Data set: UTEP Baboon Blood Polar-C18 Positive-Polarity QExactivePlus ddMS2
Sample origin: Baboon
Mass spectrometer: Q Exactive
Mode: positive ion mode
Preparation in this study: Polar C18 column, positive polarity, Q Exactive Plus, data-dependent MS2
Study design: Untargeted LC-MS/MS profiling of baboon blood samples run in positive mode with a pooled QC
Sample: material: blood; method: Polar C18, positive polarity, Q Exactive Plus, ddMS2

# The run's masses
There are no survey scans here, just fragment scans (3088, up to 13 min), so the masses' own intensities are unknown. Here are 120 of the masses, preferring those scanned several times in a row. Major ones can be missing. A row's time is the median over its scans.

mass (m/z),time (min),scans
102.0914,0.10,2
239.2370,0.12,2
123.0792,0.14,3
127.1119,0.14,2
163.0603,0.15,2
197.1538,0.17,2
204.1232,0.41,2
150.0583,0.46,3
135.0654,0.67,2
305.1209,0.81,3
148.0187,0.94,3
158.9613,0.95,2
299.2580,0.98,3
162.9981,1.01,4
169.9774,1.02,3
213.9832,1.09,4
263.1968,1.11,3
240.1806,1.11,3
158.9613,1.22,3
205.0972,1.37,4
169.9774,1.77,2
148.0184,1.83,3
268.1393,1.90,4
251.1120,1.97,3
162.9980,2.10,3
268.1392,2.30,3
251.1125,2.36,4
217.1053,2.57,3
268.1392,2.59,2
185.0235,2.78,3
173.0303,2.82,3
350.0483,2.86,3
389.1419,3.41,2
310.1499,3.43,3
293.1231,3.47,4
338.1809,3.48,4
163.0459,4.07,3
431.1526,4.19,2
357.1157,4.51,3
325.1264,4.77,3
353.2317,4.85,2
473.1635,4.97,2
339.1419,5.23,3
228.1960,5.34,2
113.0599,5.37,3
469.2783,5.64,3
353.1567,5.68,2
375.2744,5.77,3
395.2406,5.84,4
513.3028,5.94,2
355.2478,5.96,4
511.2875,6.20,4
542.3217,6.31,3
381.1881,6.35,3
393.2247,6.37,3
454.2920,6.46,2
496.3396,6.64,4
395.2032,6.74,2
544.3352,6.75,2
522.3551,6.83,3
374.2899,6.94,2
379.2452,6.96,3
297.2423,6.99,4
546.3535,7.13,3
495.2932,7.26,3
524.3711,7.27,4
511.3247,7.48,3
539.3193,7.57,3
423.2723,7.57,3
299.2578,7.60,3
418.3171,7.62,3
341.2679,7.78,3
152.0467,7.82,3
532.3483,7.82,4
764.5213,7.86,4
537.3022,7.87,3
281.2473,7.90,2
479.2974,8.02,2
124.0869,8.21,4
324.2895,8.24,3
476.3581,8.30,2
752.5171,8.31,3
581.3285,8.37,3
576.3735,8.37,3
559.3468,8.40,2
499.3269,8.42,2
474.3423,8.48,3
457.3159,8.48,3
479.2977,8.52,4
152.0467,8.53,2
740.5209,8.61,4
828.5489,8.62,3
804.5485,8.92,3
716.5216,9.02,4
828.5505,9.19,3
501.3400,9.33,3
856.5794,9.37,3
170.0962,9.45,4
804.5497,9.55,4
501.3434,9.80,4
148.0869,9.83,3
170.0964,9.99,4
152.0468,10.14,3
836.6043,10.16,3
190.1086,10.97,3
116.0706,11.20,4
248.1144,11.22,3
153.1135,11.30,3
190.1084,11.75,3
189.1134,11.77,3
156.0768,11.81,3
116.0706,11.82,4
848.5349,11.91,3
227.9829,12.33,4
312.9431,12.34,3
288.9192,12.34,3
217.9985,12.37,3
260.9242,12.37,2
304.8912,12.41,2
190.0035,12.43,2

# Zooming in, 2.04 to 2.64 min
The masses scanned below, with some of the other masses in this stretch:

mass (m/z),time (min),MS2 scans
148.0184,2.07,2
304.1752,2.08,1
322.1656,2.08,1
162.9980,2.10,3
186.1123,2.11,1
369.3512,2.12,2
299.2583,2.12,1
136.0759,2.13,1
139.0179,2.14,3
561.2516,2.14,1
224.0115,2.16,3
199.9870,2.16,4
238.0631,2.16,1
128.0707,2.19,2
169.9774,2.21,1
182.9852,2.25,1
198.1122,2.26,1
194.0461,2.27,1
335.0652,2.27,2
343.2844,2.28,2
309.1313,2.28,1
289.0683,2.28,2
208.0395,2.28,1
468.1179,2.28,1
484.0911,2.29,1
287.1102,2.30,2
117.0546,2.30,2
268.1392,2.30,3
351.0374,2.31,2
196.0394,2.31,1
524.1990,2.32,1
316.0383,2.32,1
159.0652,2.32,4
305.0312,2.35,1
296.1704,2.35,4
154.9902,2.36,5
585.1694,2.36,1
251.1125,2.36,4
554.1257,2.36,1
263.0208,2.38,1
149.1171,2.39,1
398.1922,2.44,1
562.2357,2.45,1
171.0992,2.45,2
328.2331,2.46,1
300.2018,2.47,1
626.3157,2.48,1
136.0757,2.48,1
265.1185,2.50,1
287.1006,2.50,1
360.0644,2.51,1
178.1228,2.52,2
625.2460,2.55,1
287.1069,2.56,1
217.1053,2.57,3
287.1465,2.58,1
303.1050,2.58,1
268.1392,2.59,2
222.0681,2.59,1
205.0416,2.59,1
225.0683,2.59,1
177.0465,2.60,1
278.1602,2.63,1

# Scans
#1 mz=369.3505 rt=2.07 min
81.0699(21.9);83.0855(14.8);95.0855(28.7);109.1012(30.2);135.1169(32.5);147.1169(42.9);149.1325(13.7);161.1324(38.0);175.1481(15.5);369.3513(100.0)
The ion is C27H45+.
Peaks: 81.0699: C6H9+; 83.0855: C6H11+; 95.0855: C7H11+; 109.1012: C8H13+; 135.1169: C10H15+; 147.1169: C11H15+; 149.1325: C11H17+; 161.1324: C12H17+; 175.1481: C13H19+; 369.3513: precursor

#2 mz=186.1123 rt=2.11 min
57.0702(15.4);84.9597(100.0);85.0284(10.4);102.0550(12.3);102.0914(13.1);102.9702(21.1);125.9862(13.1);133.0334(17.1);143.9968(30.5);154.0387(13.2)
Best ion formula, uncertain: C9H16NO3+. This spectrum alone may not be enough to confirm it. Much of the strong signal is not assigned to this ion.

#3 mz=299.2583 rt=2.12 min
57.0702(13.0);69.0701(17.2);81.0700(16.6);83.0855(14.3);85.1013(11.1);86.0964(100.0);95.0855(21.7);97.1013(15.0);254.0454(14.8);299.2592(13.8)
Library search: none. No formula scored well. Fragments with one fitting formula: 97.1013 C7H13+, 95.0855 C7H11+, 86.0964 C5H12N+, 85.1013 C6H13+, 83.0855 C6H11+, 81.0700 C6H9+, 69.0701 C5H9+, 57.0702 C4H9+.

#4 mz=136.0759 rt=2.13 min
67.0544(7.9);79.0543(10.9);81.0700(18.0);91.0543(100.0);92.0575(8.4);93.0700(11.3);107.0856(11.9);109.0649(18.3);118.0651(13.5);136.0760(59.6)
The ion is C8H10NO+.
Peaks: 67.0544: C5H7+ loss of C3H3NO; 79.0543: C6H7+ loss of C2H3NO; 81.0700: C6H9+ loss of C2HNO; 91.0543: C7H7+ loss of CH3NO; 93.0700: C7H9+ loss of HNCO; 109.0649: C7H9O+ loss of HCN; 118.0651: C8H8N+ loss of H2O; 136.0760: precursor

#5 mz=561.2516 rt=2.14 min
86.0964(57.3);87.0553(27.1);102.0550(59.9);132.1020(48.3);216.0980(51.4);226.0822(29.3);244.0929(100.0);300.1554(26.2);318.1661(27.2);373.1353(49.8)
Best ion formula, uncertain: C22H37N6O11+.
Peaks: 86.0964: C5H12N+; 87.0553: C3H7N2O+; 102.0550: C4H8NO2+; 132.1020: C6H14NO2+; 216.0980: C8H14N3O4+; 226.0822: C9H12N3O4+; 244.0929: C9H14N3O5+; 300.1554: C13H22N3O5+; 318.1661: C13H24N3O6+; 373.1353: C14H21N4O8+

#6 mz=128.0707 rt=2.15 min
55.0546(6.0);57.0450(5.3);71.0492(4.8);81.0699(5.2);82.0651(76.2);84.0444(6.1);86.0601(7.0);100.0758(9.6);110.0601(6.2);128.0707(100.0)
The ion is C6H10NO2+.
Peaks: 55.0546: C4H7+ loss of C2H3NO2; 71.0492: C4H7O+ loss of C2H3NO; 82.0651: C5H8N+ loss of CH2O2; 84.0444: C4H6NO+ loss of C2H4O; 86.0601: C4H8NO+ loss of C2H2O; 100.0758: C5H10NO+ loss of CO; 110.0601: C6H8NO+ loss of H2O; 128.0707: precursor

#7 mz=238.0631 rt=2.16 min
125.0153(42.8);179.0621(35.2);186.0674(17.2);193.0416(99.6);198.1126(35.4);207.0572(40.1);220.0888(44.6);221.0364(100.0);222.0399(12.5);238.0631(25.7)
The ion is C12H13ClNO2+. A better scan would help confirm this.
Peaks: 125.0153: C7H6Cl+; 179.0621: C11H12Cl+ loss of CHNO2; 193.0416: C11H10ClO+ loss of CH3NO; 221.0364: C12H10ClO2+ loss of NH3; 238.0631: precursor

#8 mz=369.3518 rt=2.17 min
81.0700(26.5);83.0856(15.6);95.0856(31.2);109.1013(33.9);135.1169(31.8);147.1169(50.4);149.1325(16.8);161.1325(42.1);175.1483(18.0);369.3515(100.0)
The ion is C27H45+.
Peaks: 81.0700: C6H9+; 83.0856: C6H11+; 95.0856: C7H11+; 109.1013: C8H13+; 135.1169: C10H15+; 147.1169: C11H15+; 149.1325: C11H17+; 161.1325: C12H17+; 175.1483: C13H19+; 369.3515: precursor

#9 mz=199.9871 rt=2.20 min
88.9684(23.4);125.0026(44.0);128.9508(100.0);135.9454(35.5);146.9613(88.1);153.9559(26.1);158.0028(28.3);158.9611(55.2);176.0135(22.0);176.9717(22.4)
Reads as iron adduct ion (FeC5H8N2O3+).

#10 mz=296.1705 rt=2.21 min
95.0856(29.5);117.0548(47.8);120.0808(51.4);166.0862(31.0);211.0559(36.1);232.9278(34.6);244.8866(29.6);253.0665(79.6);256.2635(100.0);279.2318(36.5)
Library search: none. No formula scored well. Fragments with one fitting formula: 117.0548 C5H9O3+, 95.0856 C7H11+.

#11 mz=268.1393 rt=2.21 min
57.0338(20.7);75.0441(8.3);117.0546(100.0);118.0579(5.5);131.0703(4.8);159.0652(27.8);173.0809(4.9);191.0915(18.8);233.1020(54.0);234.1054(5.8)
C10H22NO7+; most likely C10H18O7 as [M+NH4]+. No structure assigned.
Peaks: 57.0338: C3H5O+; 75.0441: C3H7O2+; 117.0546: C5H9O3+; 131.0703: C6H11O3+; 159.0652: C7H11O4+; 173.0809: C8H13O4+; 191.0915: C8H15O5+ loss of C2H7NO2; 233.1020: C10H17O6+ loss of H2O + NH3
Possible structures for C10H18O7 [M+NH4]+ (probability): CC(=O)OCC(CO)OC(CO)COC(C)=O, p=0.16; [2-acetyloxy-3-(2,3-dihydroxypropoxy)propyl] acetate, CC(=O)OCC(COCC(O)CO)OC(C)=O, p=0.09; [3-(3-acetyloxy-2-hydroxypropoxy)-2-hydroxypropyl] acetate, CC(=O)OCC(O)COCC(O)COC(C)=O, p=0.05; CC(=O)OCC(COC(CO)CO)OC(C)=O (in silico), p=0.04; [3-(2-acetyloxy-3-hydroxypropoxy)-2-hydroxypropyl] acetate, CC(=O)OCC(O)COCC(CO)OC(C)=O, p=0.04; other, p=0.62

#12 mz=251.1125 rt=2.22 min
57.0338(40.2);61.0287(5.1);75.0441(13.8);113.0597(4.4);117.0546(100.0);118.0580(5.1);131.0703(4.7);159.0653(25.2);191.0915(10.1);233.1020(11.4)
Appears at about the same time as scan 11, and the two masses fit one molecule, C10H18O7, as [M+NH4]+ there and [M+H]+ here. The ion is then C10H19O7+.
Peaks: 57.0338: C3H5O+; 61.0287: C2H5O2+; 75.0441: C3H7O2+; 113.0597: C6H9O2+; 117.0546: C5H9O3+; 131.0703: C6H11O3+; 159.0653: C7H11O4+ loss of C3H8O3; 191.0915: C8H15O5+ loss of C2H4O2; 233.1020: C10H17O6+ loss of H2O
Possible structures for C10H18O7 [M+H]+ (probability): CC(=O)OCC(CO)OC(CO)COC(C)=O, p=0.18; [2-acetyloxy-3-(2,3-dihydroxypropoxy)propyl] acetate, CC(=O)OCC(COCC(O)CO)OC(C)=O, p=0.10; CC(=O)OC(CO)COCC(CO)OC(C)=O, p=0.06; [3-(2-acetyloxy-3-hydroxypropoxy)-2-hydroxypropyl] acetate, CC(=O)OCC(O)COCC(CO)OC(C)=O, p=0.05; [3-(3-acetyloxy-2-hydroxypropoxy)-2-hydroxypropyl] acetate, CC(=O)OCC(O)COCC(O)COC(C)=O, p=0.05; other, p=0.56

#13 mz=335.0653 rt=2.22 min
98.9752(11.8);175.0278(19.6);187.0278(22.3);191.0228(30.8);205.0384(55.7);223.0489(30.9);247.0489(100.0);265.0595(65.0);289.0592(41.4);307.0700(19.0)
Likely metal adduct ion.

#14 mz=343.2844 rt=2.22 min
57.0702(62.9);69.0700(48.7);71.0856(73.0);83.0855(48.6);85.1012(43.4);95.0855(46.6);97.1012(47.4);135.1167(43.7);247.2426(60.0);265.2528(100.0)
Tentatively 9-acetyloxyoctadecanoic acid, CCCCCCCCCC(CCCCCCCC(=O)O)OC(C)=O or a related isomer (C20H38O4, [M+H]+).
Peaks: 57.0702: C4H9+; 69.0700: C5H9+; 71.0856: C5H11+; 83.0855: C6H11+; 85.1012: C6H13+; 95.0855: C7H11+; 97.1012: C7H13+; 135.1167: C10H15+; 247.2426: C18H31+; 265.2528: C18H33O+ loss of C2H6O3
Possible structures for C20H38O4 [M+H]+ (probability): 9-acetyloxyoctadecanoic acid, CCCCCCCCCC(CCCCCCCC(=O)O)OC(C)=O, p=0.04; 12-acetyloxyoctadecanoic acid, CCCCCCC(CCCCCCCCCCC(=O)O)OC(C)=O, p=0.04; 8-acetyloxyoctadecanoic acid, CCCCCCCCCCC(CCCCCCC(=O)O)OC(C)=O, p=0.04; 10-acetyloxyoctadecanoic acid, CCCCCCCCC(CCCCCCCCC(=O)O)OC(C)=O, p=0.03; other, p=0.85

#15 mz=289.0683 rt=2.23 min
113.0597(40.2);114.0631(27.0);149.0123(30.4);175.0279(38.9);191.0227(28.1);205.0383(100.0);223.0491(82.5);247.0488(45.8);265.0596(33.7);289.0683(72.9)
Appears at about the same time as scan 11, and the two masses fit one molecule, C10H18O7, as [M+NH4]+ there and [M+K]+ here. That would make the ion C10H18KO7+.

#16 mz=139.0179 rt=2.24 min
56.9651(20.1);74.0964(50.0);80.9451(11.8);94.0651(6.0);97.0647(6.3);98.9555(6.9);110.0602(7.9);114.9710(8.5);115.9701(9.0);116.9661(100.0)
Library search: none. No formula scored well.

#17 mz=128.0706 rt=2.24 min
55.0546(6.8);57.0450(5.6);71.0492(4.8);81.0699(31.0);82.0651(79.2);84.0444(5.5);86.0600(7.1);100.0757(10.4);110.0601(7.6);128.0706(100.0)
The ion is C6H10NO2+.
Peaks: 55.0546: C4H7+ loss of C2H3NO2; 71.0492: C4H7O+ loss of C2H3NO; 82.0651: C5H8N+ loss of CH2O2; 84.0444: C4H6NO+ loss of C2H4O; 86.0600: C4H8NO+ loss of C2H2O; 100.0757: C5H10NO+ loss of CO; 110.0601: C6H8NO+ loss of H2O; 128.0706: precursor

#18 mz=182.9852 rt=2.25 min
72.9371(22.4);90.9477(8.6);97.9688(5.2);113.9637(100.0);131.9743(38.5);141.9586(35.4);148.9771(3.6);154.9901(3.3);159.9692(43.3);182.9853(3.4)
Likely inorganic or metal-containing ion.

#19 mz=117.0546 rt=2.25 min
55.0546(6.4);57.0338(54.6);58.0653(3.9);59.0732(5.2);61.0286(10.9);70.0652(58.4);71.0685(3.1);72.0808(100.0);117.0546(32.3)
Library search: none. No formula scored well. Precursor loses C2H4O2 to 57.0338. Fragments with one fitting formula: 61.0286 C2H5O2+, 57.0338 C3H5O+, 55.0546 C4H7+.

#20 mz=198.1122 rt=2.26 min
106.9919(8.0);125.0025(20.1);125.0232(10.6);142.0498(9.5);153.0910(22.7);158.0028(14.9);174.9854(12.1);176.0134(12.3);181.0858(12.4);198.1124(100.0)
Best ion formula, uncertain: C10H16NO3+.
Peaks: 125.0232: C6H5O3+ loss of C4H11N; 142.0498: C6H8NO3+ loss of C4H8; 153.0910: C9H13O2+ loss of CH3NO; 181.0858: C10H13O3+ loss of NH3; 198.1124: precursor

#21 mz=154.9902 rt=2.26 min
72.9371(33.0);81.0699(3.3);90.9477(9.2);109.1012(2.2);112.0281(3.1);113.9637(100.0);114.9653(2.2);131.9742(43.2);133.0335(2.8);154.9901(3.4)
Likely inorganic or metal-containing ion.

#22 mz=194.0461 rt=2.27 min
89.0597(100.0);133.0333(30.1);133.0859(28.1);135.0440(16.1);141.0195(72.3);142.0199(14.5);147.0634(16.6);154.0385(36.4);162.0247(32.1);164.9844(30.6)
Reads as calcium adduct ion (CaC6H13NO2Na+).

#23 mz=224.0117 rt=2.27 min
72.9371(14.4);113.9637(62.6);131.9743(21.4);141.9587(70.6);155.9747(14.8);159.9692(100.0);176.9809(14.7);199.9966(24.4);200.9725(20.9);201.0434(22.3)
Likely inorganic or metal-containing ion.

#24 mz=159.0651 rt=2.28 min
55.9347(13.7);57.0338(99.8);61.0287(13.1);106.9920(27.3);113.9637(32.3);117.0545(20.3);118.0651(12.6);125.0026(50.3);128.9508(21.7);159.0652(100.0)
Best ion formula, uncertain: C7H11O4+. May be an in-source fragment.

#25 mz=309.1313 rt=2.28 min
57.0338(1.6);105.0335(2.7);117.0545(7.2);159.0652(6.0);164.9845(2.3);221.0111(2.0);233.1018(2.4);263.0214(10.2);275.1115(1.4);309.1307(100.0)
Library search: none. No formula scored well. Fragments with one fitting formula: 117.0545 C5H9O3+, 57.0338 C3H5O+.

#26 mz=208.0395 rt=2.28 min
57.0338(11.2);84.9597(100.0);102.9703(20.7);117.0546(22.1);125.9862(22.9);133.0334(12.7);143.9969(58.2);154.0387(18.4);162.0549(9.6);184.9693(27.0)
Reads as calcium adduct ion (CaC7H10N3O2+).

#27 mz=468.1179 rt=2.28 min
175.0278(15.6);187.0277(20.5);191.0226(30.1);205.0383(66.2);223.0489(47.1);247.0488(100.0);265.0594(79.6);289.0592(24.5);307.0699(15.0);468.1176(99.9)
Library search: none. Candidate ion formulas, none certain: C17H28NO10P2+ 0.20.

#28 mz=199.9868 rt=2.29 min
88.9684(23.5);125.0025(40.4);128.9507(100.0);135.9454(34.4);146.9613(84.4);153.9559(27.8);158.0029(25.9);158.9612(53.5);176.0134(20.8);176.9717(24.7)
Likely inorganic or metal-containing ion.

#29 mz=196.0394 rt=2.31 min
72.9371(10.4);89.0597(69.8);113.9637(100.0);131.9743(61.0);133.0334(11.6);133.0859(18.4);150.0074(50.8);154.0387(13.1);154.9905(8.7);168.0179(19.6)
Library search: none. No formula scored well.

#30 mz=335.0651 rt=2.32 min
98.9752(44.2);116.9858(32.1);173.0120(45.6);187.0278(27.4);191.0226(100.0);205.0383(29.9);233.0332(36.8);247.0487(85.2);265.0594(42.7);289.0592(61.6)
Likely metal adduct ion.

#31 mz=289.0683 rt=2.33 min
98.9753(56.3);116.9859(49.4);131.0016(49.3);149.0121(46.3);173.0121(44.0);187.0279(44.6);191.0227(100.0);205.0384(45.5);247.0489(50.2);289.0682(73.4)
Appears at about the same time as scan 11, and the two masses fit one molecule, C10H18O7, as [M+NH4]+ there and [M+K]+ here. So this ion is probably C10H18KO7+.

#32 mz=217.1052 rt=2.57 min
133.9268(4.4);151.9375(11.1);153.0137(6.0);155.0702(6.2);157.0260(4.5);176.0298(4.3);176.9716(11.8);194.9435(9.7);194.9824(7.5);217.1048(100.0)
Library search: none. No formula scored well. Fragments with one fitting formula: 155.0702 C8H11O3+.

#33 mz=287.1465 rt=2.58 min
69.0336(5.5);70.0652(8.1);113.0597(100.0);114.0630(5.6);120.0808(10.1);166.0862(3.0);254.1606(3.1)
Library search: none. No formula scored well. Fragments with one fitting formula: 120.0808 C8H10N+, 70.0652 C4H8N+, 69.0336 C4H5O+.

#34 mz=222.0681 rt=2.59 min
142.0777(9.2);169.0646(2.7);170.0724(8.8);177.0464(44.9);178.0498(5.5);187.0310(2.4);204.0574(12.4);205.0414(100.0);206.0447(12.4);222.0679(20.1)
[M+H]+ of C12H12ClNO, probably Dehydronorketamine, NC1(c2ccccc2Cl)CCC=CC1=O. Likely class: Benzene and substituted derivatives.
Peaks: 177.0464: C11H10Cl+ loss of CH3NO; 204.0574: C12H11ClN+ loss of H2O; 205.0414: C12H10ClO+ loss of NH3; 222.0679: precursor
Possible structures for C12H12ClNO [M+H]+ (probability): Dehydronorketamine, NC1(c2ccccc2Cl)CCC=CC1=O, p=0.74; other, p=0.26

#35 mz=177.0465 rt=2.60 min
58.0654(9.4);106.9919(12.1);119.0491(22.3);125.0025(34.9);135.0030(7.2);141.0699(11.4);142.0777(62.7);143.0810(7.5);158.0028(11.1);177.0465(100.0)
The ion is C11H10Cl+. May be an in-source fragment.

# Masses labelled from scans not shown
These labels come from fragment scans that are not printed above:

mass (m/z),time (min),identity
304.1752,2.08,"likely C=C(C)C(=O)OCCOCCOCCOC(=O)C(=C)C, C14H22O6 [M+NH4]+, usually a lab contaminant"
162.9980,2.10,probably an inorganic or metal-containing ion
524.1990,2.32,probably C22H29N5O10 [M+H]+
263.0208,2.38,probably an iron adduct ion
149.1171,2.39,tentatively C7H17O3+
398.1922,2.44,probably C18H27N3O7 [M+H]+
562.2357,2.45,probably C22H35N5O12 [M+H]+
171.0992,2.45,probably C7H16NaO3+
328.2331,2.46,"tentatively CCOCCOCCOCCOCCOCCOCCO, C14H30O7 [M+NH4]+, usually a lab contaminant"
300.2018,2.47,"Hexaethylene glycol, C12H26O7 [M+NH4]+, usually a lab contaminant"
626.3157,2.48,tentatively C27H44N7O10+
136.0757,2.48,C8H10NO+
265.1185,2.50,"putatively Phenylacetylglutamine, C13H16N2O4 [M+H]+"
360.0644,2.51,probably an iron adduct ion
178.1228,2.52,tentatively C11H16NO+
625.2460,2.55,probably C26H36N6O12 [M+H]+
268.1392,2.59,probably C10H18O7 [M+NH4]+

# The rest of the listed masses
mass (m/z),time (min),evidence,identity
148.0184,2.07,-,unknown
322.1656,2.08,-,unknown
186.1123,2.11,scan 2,tentatively C9H16NO3+ (the spectrum may be mixed)
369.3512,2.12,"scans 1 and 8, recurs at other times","C27H45+ (perhaps background, or a peak's tail)"
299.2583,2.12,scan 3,unknown
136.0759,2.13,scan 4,C8H10NO+
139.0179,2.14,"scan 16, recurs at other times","unknown (perhaps background, or a peak's tail)"
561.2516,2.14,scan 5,tentatively C22H37N6O11+
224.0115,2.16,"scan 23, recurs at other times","probably an inorganic or metal-containing ion (perhaps background, or a peak's tail)"
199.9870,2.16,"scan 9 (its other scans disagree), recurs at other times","probably an iron adduct ion (perhaps background, or a peak's tail)"
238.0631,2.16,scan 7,probably C12H13ClNO2+
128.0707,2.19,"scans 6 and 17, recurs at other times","C6H10NO2+ (perhaps background, or a peak's tail)"
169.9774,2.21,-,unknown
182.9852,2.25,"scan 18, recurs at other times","probably an inorganic or metal-containing ion (perhaps background, or a peak's tail)"
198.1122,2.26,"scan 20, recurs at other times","tentatively C10H16NO3+ (perhaps background, or a peak's tail)"
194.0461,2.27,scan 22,probably a calcium adduct ion
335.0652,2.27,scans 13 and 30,probably a metal adduct ion
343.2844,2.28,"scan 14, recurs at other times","tentatively 9-acetyloxyoctadecanoic acid or an isomer, C20H38O4 [M+H]+ (perhaps background, or a peak's tail)"
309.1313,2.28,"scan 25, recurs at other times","unknown (perhaps background, or a peak's tail)"
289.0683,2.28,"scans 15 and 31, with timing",probably [M+K]+ of the molecule that gives 251.1125 (C10H18O7)
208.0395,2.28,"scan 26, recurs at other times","probably a calcium adduct ion (perhaps background, or a peak's tail)"
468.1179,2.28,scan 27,unknown
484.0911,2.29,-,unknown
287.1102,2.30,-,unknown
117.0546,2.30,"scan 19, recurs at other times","unknown (perhaps background, or a peak's tail)"
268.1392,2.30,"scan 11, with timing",probably [M+NH4]+ of the molecule that gives 251.1125 (C10H18O7)
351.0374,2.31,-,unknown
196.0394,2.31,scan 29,unknown
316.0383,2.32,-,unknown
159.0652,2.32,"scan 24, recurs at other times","tentatively C7H11O4+ (perhaps background, or a peak's tail)"
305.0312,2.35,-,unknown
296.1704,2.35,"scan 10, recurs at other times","unknown (perhaps background, or a peak's tail)"
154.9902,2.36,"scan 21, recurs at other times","probably an inorganic or metal-containing ion (perhaps background, or a peak's tail)"
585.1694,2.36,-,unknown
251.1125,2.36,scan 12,probably C10H18O7 [M+H]+
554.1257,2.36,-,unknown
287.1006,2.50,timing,probably [M+Na]+ of the molecule that gives 265.1185 (putatively Phenylacetylglutamine)
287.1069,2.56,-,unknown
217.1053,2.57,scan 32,unknown
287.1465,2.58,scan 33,unknown
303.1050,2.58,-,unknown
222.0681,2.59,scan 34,"likely Dehydronorketamine, C12H12ClNO [M+H]+"
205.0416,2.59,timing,probably [M+H-NH3]+ of the molecule that gives 222.0681 (likely Dehydronorketamine)
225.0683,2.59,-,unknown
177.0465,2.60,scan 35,probably C11H10Cl+
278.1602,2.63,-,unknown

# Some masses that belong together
- At 2.36 min, 3 masses probably come from one molecule, C10H18O7: 251.1125 [M+H]+, 268.1392 [M+NH4]+ and 289.0683 [M+K]+.
- At 2.50 min, 2 masses probably come from one molecule, putatively Phenylacetylglutamine (C13H16N2O4): 265.1185 [M+H]+ and 287.1006 [M+Na]+.
- At 2.59 min, 2 masses probably come from one molecule, likely Dehydronorketamine (C12H12ClNO): 222.0681 [M+H]+ and 205.0416 [M+H-NH3]+.